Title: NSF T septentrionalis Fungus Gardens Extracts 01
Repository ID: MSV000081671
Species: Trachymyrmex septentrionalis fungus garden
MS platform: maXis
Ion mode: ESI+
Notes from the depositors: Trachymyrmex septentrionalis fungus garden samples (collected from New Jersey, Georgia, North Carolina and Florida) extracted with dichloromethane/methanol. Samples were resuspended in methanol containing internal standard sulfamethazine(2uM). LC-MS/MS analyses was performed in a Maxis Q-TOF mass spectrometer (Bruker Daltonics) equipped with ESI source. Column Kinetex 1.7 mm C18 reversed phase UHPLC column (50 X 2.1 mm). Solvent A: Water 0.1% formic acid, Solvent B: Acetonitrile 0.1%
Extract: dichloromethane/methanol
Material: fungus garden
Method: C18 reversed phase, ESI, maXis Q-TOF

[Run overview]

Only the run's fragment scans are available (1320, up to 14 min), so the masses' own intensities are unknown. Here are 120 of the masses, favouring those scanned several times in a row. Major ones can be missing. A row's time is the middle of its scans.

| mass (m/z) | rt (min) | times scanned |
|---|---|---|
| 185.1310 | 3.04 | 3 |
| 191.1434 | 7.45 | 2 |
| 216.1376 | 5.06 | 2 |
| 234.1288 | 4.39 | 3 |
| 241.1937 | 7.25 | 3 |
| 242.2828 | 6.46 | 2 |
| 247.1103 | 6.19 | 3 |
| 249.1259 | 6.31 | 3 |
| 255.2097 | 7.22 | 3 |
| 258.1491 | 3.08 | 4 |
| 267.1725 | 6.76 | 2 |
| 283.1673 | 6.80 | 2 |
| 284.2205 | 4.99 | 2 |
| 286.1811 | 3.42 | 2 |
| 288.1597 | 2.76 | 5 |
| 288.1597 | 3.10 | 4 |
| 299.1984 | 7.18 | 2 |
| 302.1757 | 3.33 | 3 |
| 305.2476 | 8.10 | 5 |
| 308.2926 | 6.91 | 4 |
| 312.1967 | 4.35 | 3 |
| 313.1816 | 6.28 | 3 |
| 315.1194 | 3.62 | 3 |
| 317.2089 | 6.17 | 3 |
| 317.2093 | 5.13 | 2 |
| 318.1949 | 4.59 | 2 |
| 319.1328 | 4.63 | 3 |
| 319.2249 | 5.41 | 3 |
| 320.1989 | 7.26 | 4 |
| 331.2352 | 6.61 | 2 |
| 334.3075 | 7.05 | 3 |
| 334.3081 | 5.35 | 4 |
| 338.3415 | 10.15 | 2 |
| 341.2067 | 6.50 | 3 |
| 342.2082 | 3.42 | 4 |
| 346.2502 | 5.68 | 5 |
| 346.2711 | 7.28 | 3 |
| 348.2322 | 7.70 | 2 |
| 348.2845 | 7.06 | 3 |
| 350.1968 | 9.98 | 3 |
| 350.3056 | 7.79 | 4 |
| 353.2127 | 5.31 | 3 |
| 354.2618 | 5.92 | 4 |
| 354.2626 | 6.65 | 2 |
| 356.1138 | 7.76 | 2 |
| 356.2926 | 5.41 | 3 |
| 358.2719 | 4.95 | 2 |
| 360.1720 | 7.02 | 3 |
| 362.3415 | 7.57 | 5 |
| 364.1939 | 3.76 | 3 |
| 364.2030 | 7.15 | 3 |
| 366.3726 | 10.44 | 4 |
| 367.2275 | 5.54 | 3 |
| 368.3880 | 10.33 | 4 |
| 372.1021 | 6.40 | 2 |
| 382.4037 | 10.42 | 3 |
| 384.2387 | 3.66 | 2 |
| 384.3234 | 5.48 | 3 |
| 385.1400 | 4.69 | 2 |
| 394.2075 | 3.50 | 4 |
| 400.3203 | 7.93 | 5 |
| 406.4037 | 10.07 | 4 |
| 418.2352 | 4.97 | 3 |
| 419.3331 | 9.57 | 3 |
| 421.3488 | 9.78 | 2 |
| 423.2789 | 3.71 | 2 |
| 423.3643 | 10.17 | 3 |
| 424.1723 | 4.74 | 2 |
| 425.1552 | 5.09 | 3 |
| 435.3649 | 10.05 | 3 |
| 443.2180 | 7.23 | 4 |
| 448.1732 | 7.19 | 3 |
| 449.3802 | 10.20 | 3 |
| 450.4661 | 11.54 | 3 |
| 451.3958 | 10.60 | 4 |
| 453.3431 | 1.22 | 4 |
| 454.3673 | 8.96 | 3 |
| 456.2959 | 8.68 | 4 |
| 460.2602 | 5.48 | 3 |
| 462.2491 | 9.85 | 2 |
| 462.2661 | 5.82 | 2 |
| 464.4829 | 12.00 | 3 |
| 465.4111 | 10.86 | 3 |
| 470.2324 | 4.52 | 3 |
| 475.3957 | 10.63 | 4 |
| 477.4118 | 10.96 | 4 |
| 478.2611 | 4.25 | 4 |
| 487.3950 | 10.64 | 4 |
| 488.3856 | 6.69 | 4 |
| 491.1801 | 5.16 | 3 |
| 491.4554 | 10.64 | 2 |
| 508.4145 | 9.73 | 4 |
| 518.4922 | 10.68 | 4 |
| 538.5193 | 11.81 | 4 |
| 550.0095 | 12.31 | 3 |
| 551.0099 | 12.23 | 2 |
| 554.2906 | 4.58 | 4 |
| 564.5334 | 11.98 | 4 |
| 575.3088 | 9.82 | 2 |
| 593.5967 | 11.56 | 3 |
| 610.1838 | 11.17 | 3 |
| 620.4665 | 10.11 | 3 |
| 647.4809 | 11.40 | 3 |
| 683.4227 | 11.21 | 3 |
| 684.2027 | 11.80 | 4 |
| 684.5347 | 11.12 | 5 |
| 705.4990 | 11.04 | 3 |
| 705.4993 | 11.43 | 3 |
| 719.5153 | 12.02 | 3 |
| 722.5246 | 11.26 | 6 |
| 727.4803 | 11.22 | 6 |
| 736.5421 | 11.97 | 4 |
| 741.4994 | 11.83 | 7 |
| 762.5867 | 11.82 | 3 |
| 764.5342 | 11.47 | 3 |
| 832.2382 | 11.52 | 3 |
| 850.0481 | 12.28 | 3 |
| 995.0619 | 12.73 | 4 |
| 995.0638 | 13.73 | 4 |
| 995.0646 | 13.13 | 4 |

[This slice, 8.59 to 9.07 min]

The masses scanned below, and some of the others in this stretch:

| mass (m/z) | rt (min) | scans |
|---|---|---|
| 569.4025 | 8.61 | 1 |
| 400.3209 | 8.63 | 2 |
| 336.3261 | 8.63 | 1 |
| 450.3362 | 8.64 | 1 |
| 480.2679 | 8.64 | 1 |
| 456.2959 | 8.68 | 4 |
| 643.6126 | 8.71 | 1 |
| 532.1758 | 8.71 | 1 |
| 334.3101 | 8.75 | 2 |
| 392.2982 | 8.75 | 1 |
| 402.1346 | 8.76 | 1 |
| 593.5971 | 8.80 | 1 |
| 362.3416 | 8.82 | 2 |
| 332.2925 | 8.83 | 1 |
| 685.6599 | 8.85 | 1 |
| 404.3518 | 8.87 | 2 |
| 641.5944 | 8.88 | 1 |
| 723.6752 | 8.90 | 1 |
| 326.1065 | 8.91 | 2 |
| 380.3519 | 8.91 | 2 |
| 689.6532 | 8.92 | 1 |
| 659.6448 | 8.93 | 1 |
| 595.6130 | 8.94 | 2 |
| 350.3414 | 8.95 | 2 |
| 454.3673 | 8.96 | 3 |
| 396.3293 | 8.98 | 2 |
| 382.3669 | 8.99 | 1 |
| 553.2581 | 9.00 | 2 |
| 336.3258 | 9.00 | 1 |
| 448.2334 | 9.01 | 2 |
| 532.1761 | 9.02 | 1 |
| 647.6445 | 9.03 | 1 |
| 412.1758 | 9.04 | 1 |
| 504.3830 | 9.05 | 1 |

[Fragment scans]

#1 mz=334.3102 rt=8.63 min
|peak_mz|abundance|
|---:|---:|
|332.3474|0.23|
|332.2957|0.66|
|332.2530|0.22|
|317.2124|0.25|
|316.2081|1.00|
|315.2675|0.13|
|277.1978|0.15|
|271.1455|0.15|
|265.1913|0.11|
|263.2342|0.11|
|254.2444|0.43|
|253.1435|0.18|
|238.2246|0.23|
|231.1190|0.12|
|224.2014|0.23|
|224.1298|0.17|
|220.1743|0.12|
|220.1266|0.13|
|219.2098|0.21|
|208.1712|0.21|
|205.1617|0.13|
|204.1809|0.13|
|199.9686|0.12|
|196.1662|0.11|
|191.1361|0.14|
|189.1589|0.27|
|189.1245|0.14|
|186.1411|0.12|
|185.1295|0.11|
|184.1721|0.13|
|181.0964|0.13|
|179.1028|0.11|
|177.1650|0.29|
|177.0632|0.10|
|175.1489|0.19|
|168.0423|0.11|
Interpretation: Best ion formula, uncertain: C22H40NO+. Some main peaks are unassigned, so the spectrum may be mixed.

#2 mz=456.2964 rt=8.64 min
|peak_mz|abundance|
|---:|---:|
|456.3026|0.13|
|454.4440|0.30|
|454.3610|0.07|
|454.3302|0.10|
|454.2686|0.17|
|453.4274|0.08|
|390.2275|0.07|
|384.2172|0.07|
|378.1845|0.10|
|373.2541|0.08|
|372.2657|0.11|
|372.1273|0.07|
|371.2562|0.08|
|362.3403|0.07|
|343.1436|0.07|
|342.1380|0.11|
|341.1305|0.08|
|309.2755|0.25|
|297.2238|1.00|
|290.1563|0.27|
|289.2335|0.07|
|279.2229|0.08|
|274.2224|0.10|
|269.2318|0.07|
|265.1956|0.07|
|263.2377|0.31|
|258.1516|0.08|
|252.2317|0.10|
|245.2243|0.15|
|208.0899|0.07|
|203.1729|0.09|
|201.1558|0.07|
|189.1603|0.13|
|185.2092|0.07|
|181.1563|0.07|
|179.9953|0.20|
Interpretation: Best ion formula, uncertain: C24H42NO7+. This scan alone may not settle the call.

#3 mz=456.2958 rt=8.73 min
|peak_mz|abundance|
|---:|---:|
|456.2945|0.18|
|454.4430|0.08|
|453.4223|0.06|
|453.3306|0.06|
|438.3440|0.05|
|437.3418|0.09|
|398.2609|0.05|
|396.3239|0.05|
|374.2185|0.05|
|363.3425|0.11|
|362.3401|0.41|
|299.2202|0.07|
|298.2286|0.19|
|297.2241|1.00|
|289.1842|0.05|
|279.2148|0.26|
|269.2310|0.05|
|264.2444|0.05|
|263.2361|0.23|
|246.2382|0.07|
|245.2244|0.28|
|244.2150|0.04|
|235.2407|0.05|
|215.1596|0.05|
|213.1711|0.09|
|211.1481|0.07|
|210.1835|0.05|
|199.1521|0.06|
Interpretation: Best ion formula, uncertain: C24H42NO7+.

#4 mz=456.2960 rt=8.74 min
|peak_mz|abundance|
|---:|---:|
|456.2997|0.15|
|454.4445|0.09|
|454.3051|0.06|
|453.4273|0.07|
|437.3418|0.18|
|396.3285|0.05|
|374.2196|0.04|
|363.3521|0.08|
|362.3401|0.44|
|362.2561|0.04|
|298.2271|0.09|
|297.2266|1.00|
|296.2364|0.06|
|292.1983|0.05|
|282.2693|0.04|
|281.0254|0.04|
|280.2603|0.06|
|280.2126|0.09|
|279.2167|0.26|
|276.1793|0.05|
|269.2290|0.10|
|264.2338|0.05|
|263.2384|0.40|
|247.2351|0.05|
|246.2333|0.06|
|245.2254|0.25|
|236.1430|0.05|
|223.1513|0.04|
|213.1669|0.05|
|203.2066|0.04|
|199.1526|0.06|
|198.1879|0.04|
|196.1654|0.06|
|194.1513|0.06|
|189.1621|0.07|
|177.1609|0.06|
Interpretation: Best ion formula, uncertain: C24H42NO7+. This scan alone may not settle the call.

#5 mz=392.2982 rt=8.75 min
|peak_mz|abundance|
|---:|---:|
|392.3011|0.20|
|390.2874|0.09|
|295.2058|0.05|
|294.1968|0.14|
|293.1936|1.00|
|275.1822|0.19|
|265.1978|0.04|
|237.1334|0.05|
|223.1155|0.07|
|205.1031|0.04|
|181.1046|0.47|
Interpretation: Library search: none. Tentative formulas, best first: C24H42NOS+, score 0.18.

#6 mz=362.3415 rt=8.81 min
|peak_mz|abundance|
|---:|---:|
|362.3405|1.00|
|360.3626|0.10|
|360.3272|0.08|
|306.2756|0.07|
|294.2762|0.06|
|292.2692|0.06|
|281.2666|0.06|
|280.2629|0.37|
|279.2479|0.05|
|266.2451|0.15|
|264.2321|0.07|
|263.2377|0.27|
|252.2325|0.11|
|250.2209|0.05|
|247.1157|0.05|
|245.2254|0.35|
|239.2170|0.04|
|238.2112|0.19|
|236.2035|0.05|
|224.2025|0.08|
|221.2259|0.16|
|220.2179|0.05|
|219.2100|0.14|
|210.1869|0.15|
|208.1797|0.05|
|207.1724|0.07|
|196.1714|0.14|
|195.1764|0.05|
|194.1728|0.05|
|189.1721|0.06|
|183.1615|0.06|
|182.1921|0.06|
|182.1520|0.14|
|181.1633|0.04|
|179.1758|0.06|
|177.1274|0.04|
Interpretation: Tentatively the lipid FA 18:2 amide of cyclohexylamine (C24H43NO, [M+H]+).

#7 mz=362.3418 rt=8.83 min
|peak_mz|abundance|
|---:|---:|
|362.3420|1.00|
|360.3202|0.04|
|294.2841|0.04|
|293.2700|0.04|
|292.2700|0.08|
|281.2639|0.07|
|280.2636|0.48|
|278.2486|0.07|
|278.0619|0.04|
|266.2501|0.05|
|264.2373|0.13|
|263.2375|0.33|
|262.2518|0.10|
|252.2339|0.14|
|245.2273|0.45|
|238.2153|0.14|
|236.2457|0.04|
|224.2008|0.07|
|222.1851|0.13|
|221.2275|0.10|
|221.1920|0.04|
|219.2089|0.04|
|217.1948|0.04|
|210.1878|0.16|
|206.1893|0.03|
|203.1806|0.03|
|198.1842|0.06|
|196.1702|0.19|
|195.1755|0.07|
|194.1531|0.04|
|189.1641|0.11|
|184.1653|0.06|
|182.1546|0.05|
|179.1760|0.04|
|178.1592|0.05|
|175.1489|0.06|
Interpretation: Tentatively the lipid FA 18:2 amide of cyclohexylamine (C24H43NO, [M+H]+).
Fragment ions: 175.1489 C13H19+ loss of C11H25NO; 178.1592 C12H20N+ loss of C12H24O; 182.1546 C11H20NO+ loss of C13H24; 189.1641 C14H21+ loss of C10H23NO; 194.1531 C12H20NO+ loss of C12H24; 196.1702 C12H22NO+ loss of C12H22; 198.1842 C12H24NO+ loss of C12H20; 206.1893 C14H24N+ loss of C10H20O; 217.1948 C16H25+ loss of C8H19NO; 222.1851 C14H24NO+ loss of C10H20; 224.2008 C14H26NO+ loss of C10H18; 238.2153 C15H28NO+ loss of C9H16; 245.2273 C18H29+ loss of C6H15NO; 262.2518 C18H32N+ loss of C6H12O; 263.2375 C18H31O+ loss of C6H13N; 278.2486 C18H32NO+ loss of C6H12; 280.2636 C18H34NO+ loss of C6H10; 362.3420 precursor

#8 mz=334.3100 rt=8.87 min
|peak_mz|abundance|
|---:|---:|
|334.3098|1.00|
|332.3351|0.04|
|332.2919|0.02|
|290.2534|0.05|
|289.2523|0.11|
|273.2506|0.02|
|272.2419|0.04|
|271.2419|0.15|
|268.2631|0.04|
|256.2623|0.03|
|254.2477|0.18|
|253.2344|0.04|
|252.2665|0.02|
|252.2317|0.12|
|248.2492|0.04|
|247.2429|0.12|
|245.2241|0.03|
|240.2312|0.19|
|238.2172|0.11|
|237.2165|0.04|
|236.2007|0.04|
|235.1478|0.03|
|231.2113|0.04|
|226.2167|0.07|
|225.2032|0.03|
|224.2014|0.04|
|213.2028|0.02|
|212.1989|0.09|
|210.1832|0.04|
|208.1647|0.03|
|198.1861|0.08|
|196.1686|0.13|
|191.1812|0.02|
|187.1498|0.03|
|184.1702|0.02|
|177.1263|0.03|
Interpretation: Best ion formula, uncertain: C22H40NO+.
Fragment ions: 177.1263 C12H17O+ loss of C10H23N; 184.1702 C11H22NO+ loss of C11H18; 196.1686 C12H22NO+ loss of C10H18; 224.2014 C14H26NO+ loss of C8H14; 226.2167 C14H28NO+ loss of C8H12; 231.2113 C17H27+ loss of C5H13NO; 236.2007 C15H26NO+ loss of C7H14; 238.2172 C15H28NO+ loss of C7H12; 240.2312 C15H30NO+ loss of C7H10; 247.2429 C18H31+ loss of C4H9NO; 252.2317 C16H30NO+ loss of C6H10; 254.2477 C16H32NO+ loss of C6H8; 256.2623 C16H34NO+ loss of C6H6; 268.2631 C17H34NO+ loss of C5H6; 271.2419 C20H31+; 289.2523 C20H33O+ loss of C2H7N; 334.3098 precursor

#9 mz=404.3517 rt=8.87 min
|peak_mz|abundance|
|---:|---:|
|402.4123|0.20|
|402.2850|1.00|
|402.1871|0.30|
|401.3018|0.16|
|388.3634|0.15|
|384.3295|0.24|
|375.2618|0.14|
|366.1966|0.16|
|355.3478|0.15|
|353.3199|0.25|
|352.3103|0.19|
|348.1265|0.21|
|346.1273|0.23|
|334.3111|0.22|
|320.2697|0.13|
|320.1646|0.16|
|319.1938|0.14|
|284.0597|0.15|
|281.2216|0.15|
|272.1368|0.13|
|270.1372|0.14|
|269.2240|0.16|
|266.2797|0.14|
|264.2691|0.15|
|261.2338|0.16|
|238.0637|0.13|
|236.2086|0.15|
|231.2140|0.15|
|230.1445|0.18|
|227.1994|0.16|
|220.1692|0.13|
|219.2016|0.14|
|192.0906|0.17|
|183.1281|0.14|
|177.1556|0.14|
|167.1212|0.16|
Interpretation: Best ion formula, uncertain: C26H46NO2+.

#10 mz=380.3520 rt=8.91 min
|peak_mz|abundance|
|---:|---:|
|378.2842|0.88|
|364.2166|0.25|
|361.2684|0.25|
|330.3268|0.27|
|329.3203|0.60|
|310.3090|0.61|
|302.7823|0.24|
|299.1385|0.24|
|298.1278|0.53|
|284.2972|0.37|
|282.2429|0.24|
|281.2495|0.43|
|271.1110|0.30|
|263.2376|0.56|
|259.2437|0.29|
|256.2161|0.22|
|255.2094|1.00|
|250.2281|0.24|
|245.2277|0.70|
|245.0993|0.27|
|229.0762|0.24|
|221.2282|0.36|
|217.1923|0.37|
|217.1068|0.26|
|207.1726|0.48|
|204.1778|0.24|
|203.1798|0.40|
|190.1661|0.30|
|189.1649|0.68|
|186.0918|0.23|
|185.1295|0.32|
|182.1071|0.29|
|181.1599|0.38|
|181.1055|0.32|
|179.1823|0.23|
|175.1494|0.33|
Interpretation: Best ion formula, uncertain: C24H46NO2+. Another ion of the same compound would help confirm this.

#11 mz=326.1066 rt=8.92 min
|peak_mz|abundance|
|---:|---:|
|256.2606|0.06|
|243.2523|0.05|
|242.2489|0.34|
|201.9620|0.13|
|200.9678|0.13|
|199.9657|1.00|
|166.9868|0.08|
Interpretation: Best ion formula, uncertain: C16H24NS3+.
Fragment ions: 199.9657 C7H6NS3+ loss of C9H18

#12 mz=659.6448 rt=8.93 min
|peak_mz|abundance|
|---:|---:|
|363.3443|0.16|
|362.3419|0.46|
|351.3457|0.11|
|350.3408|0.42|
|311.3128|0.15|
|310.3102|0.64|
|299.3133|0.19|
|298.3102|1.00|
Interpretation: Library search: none. Tentative formulas, best first: C43H83N2O2+, score 0.69. Under C43H83N2O2+: fragment formulas: 362.3419 C24H44NO+, 350.3408 C23H44NO+, 310.3102 C20H40NO+, 298.3102 C19H40NO+.

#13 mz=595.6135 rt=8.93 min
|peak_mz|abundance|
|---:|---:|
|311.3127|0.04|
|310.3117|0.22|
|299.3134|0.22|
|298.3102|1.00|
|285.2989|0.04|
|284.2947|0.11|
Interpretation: Best ion formula, uncertain: C38H79N2O2+.
Fragment ions: 284.2947 C18H38NO+; 298.3102 C19H40NO+

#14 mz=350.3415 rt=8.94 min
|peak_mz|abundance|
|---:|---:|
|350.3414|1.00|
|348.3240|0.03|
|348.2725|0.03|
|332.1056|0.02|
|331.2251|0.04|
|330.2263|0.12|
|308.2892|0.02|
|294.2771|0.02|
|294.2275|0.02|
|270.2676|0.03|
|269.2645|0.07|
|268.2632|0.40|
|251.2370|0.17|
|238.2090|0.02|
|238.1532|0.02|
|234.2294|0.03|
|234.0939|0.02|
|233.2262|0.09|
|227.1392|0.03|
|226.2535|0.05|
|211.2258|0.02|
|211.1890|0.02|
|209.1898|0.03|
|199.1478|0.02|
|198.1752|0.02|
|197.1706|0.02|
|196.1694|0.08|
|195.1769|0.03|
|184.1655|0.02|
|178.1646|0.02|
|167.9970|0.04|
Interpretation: Best ion formula, uncertain: C23H44NO+.
Fragment ions: 196.1694 C12H22NO+ loss of C11H22; 209.1898 C14H25O+ loss of C9H19N; 226.2535 C15H32N+ loss of C8H12O; 233.2262 C17H29+ loss of C6H15NO; 251.2370 C17H31O+ loss of C6H13N; 268.2632 C17H34NO+ loss of C6H10; 350.3414 precursor

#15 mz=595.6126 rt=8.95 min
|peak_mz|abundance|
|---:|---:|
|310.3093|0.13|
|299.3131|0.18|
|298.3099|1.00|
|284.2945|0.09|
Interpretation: Best ion formula, uncertain: C38H79N2O2+.
Fragment ions: 284.2945 C18H38NO+; 298.3099 C19H40NO+; 310.3093 C20H40NO+

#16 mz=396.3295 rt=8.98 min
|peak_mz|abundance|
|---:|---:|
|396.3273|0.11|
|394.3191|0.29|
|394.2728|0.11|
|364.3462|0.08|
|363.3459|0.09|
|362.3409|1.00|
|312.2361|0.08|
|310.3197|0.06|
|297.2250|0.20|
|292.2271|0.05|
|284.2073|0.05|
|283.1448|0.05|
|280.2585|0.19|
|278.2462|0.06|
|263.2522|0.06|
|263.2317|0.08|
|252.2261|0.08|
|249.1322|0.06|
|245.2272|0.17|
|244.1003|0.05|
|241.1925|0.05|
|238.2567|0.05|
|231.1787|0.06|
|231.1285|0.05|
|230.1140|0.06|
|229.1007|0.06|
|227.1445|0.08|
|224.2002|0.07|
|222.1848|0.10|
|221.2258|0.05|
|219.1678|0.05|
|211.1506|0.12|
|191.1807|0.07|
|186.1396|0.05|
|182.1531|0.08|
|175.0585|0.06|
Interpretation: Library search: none. Tentative formulas, best first: C24H46NOS+, score 0.11. Precursor loses H2S to 362.3409.

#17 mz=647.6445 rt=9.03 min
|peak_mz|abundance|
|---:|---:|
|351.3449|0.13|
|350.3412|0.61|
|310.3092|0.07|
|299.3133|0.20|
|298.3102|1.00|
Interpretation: Best ion formula, uncertain: C42H83N2O2+.
Fragment ions: 298.3102 C19H40NO+; 310.3092 C20H40NO+; 350.3412 C23H44NO+

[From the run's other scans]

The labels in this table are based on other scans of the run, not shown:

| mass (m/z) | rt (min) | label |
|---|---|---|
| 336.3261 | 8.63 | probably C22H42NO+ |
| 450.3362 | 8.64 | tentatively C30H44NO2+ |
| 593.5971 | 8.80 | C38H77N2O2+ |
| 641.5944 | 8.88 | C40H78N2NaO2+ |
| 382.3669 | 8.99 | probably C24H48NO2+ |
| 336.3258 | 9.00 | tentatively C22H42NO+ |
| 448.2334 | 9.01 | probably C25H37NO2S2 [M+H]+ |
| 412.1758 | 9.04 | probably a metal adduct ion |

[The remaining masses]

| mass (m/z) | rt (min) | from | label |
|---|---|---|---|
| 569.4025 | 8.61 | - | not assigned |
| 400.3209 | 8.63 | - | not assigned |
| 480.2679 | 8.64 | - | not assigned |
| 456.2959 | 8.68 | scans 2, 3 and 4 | tentatively C24H42NO7+ |
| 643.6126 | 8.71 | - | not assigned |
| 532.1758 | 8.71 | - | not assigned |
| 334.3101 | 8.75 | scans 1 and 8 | tentatively C22H40NO+ (the spectrum may be mixed) |
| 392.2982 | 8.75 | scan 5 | not assigned |
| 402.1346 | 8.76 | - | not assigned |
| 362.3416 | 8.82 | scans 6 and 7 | tentatively FA 18:2 amide of cyclohexylamine, C24H43NO [M+H]+ |
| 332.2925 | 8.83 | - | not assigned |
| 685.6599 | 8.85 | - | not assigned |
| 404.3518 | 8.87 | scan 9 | tentatively C26H46NO2+ |
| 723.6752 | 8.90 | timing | probably [2M+H]+ of the molecule that gives 362.3416 (tentatively FA 18:2 amide of cyclohexylamine) |
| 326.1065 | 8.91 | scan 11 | tentatively C16H24NS3+ |
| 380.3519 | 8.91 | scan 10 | tentatively C24H46NO2+ |
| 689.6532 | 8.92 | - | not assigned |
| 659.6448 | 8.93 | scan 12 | not assigned |
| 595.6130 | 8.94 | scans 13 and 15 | tentatively C38H79N2O2+ |
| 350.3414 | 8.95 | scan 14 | tentatively C23H44NO+ |
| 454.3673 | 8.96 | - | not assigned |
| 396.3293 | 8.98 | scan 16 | not assigned |
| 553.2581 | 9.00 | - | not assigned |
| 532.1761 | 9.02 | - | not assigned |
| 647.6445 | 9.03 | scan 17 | tentatively C42H83N2O2+ |
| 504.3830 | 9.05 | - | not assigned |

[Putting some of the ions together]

- At 8.82 min, 2 masses probably come from one molecule, tentatively FA 18:2 amide of cyclohexylamine (C24H43NO): 362.3416 [M+H]+ and 723.6752 [2M+H]+.